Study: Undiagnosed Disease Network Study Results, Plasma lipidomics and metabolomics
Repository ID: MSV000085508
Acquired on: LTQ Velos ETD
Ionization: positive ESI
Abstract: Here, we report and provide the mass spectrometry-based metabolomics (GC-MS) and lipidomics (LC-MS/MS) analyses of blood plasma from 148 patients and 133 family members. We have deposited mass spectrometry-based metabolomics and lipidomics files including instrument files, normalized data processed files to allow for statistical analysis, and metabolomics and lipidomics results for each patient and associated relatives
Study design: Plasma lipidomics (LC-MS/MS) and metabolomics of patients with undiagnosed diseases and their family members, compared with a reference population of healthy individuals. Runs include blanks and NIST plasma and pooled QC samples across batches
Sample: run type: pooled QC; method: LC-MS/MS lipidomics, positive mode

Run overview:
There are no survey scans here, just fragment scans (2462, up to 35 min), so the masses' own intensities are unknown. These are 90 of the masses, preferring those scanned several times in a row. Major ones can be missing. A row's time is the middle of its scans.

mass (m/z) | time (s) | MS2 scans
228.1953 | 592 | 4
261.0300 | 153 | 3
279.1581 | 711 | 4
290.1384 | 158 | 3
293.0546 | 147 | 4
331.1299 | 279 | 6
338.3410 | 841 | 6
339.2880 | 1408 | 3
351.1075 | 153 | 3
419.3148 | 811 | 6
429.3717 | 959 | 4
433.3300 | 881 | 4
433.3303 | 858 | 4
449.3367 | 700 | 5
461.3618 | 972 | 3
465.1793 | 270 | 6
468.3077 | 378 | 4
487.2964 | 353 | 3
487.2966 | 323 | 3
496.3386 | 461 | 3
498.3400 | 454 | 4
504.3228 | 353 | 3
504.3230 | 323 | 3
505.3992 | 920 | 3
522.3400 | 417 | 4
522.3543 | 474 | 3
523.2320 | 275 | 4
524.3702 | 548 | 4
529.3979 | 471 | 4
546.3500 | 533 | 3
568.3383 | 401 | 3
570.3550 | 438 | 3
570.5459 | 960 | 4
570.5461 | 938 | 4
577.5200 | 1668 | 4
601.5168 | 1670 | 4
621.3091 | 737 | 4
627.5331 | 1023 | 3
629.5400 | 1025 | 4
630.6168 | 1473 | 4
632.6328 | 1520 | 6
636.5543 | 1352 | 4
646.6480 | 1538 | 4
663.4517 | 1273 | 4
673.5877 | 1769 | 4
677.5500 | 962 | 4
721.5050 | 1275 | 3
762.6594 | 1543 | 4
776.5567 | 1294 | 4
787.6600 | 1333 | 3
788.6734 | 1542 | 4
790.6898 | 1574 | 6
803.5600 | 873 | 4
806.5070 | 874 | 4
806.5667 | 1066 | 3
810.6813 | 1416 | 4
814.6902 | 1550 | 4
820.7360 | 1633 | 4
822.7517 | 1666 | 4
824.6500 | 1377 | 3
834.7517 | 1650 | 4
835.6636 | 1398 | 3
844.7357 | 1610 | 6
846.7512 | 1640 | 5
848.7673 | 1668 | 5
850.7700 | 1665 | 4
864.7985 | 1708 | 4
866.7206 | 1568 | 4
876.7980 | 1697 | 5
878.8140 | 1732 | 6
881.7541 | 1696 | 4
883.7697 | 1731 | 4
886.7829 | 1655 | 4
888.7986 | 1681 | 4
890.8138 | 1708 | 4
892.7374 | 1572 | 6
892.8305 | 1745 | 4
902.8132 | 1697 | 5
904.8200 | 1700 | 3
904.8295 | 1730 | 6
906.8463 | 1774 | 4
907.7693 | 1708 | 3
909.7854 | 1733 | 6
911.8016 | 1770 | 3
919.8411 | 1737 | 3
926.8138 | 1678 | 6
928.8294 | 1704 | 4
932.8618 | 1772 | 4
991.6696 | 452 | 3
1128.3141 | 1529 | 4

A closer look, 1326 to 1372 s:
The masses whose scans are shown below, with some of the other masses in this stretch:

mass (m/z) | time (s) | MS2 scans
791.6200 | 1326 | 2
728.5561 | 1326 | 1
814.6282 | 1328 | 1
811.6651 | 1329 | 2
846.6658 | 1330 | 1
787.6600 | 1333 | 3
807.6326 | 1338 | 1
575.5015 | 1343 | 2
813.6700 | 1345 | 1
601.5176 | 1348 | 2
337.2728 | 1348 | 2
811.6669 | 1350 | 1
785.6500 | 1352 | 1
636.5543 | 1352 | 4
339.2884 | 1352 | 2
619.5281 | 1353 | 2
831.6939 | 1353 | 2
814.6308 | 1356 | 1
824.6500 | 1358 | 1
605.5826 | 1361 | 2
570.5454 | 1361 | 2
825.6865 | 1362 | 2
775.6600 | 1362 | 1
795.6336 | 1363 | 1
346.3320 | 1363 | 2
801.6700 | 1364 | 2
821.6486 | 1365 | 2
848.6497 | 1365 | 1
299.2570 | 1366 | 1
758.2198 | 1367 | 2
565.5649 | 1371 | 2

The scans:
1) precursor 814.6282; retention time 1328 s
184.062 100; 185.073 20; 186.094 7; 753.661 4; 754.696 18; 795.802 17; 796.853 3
Composition C46H89NO8P+; not identified further. A better scan would help confirm this.

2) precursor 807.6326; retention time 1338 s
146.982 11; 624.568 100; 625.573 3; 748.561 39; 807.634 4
Tentatively the lipid SM 40:2;O2 (C45H89N2O6P, [M+Na]+).
Peaks: 146.982 C2H5NaO4P+; 748.561 C42H80NNaO6P+ loss of C3H9N; 807.634 precursor

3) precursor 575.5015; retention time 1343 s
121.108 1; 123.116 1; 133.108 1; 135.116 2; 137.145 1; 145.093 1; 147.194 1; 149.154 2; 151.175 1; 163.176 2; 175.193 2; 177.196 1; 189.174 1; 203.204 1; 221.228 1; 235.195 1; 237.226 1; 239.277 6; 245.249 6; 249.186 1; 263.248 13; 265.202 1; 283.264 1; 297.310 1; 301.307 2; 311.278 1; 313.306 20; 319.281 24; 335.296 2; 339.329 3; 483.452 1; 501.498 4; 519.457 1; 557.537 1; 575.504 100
Composition C37H67O4+; not identified further. A better scan would help confirm this.

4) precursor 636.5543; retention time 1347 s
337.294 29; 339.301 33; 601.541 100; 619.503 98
Tentatively the lipid Cer 39:3;O4 (C39H73NO5, [M+H]+).

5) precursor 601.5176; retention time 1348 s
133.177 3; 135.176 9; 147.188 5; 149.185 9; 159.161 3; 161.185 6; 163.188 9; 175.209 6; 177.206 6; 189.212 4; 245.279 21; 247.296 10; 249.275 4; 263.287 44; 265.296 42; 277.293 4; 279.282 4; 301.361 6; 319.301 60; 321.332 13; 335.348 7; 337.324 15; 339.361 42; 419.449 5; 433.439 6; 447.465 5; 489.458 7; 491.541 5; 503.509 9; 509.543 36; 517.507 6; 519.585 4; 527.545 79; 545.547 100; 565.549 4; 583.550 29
Ion formula probably C39H69O4+.

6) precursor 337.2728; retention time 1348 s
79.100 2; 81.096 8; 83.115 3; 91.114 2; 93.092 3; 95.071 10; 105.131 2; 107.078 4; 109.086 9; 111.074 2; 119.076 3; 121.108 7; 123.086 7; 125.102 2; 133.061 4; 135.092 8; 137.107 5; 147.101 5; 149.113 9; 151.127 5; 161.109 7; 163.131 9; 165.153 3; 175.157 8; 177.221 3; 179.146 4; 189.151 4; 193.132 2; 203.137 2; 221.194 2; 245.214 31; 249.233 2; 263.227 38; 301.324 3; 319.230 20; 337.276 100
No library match. Formula: undetermined. By mass alone: 137.107 C8H13N2+, 135.092 C8H11N2+.

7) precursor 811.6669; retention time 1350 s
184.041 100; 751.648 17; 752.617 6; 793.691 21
Ion formula probably C47H92N2O6P+. A better scan would help confirm this.

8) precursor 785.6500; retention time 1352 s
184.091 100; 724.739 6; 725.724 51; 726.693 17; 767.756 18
Ion formula probably C45H90N2O6P+. Much of the strong signal is not assigned to this ion.

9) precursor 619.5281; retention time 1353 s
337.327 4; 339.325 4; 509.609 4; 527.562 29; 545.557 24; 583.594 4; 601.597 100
Likely inorganic or metal-containing ion.

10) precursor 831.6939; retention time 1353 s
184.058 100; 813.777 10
Ion formula probably C47H96N2O7P+. A better scan would help confirm this.

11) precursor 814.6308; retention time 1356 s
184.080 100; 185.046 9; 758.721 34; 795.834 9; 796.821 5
Ion formula probably C46H89NO8P+. A better scan would help confirm this.

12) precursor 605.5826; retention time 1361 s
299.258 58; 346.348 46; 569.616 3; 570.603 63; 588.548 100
Likely inorganic or metal-containing ion.

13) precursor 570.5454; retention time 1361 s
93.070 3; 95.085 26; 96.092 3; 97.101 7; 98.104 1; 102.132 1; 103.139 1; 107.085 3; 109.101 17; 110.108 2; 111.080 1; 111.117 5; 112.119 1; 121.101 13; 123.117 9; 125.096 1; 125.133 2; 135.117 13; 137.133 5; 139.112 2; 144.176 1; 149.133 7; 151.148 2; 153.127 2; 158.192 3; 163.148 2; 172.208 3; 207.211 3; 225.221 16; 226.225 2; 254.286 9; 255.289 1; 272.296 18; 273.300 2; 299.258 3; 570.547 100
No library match. Formula: undetermined. By mass alone: 163.148 C12H19+, 153.127 C10H17O+, 151.148 C11H19+, 149.133 C11H17+, 139.112 C9H15O+, 137.133 C10H17+, 135.117 C10H15+, 125.133 C9H17+, 123.117 C9H15+, 121.101 C9H13+, 111.117 C8H15+, 111.080 C7H11O+, 109.101 C8H13+, 107.085 C8H11+, 97.101 C7H13+, 95.085 C7H11+, 93.070 C7H9+.

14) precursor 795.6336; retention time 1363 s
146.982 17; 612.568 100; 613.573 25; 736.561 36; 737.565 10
Likely formula C44H89N2O6P ([M+Na]+, ion C44H89N2NaO6P+). Likely class: Sphingolipids.
Peaks: 146.982 C2H5NaO4P+; 736.561 C41H80NNaO6P+ loss of C3H9N

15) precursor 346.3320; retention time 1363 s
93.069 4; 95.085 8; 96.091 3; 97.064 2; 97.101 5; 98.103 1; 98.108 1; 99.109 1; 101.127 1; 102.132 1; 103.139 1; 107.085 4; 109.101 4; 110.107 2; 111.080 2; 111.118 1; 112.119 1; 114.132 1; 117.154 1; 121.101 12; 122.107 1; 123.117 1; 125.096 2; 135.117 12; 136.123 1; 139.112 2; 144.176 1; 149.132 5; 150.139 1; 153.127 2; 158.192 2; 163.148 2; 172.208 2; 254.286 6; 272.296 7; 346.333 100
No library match. Formula candidates: C20H44NO3+, score 0.13. By mass alone: 139.112 C9H15O+, 135.117 C10H15+, 125.096 C8H13O+, 123.117 C9H15+, 121.101 C9H13+, 111.080 C7H11O+, 109.101 C8H13+, 107.085 C8H11+, 97.101 C7H13+, 97.064 C6H9O+, 95.085 C7H11+, 93.069 C7H9+.

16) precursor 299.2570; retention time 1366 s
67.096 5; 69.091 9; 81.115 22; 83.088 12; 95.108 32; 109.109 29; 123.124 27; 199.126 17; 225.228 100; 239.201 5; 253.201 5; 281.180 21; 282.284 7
Ion formula probably C18H35O3+. A better scan would help confirm this.

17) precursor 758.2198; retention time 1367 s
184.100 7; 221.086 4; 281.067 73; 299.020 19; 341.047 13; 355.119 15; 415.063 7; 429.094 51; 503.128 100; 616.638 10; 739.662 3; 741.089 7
Likely siloxane background ion. A better scan would help confirm this.

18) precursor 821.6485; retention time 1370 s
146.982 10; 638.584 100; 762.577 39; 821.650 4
Likely formula C46H91N2O6P ([M+Na]+, ion C46H91N2NaO6P+). Likely class: Sphingolipids.
Peaks: 146.982 C2H5NaO4P+; 762.577 C43H82NNaO6P+ loss of C3H9N; 821.650 precursor

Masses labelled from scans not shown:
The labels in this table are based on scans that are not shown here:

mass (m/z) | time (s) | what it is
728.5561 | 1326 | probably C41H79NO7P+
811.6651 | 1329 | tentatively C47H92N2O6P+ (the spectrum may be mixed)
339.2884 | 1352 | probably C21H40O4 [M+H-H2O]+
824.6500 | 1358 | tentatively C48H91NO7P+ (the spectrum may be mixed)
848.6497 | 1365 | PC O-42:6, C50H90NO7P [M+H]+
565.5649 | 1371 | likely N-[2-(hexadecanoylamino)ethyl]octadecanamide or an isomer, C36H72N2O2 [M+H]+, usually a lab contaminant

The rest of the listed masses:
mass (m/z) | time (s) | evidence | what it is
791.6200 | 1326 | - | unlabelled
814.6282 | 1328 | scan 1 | probably C46H89NO8P+
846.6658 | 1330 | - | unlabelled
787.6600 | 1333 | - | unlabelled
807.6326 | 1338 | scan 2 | tentatively SM 40:2;O2, C45H89N2O6P [M+Na]+
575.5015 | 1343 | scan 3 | probably C37H67O4+
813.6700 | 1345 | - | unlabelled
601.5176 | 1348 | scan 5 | tentatively C39H69O4+
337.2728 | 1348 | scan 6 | unlabelled
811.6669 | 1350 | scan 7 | tentatively C47H92N2O6P+
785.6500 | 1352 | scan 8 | tentatively C45H90N2O6P+ (the spectrum may be mixed)
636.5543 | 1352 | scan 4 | tentatively Cer 39:3;O4, C39H73NO5 [M+H]+
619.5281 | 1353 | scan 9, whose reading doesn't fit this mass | unlabelled
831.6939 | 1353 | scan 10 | tentatively C47H96N2O7P+
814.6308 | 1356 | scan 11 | tentatively C46H89NO8P+
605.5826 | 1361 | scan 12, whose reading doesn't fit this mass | unlabelled
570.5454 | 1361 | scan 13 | unlabelled
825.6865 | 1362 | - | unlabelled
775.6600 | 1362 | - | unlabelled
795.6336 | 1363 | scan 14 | probably C44H89N2O6P [M+Na]+
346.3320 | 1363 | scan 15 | unlabelled
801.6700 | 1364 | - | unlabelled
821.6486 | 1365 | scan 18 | probably C46H91N2O6P [M+Na]+
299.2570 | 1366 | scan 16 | tentatively C18H35O3+
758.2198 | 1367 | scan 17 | probably a siloxane background ion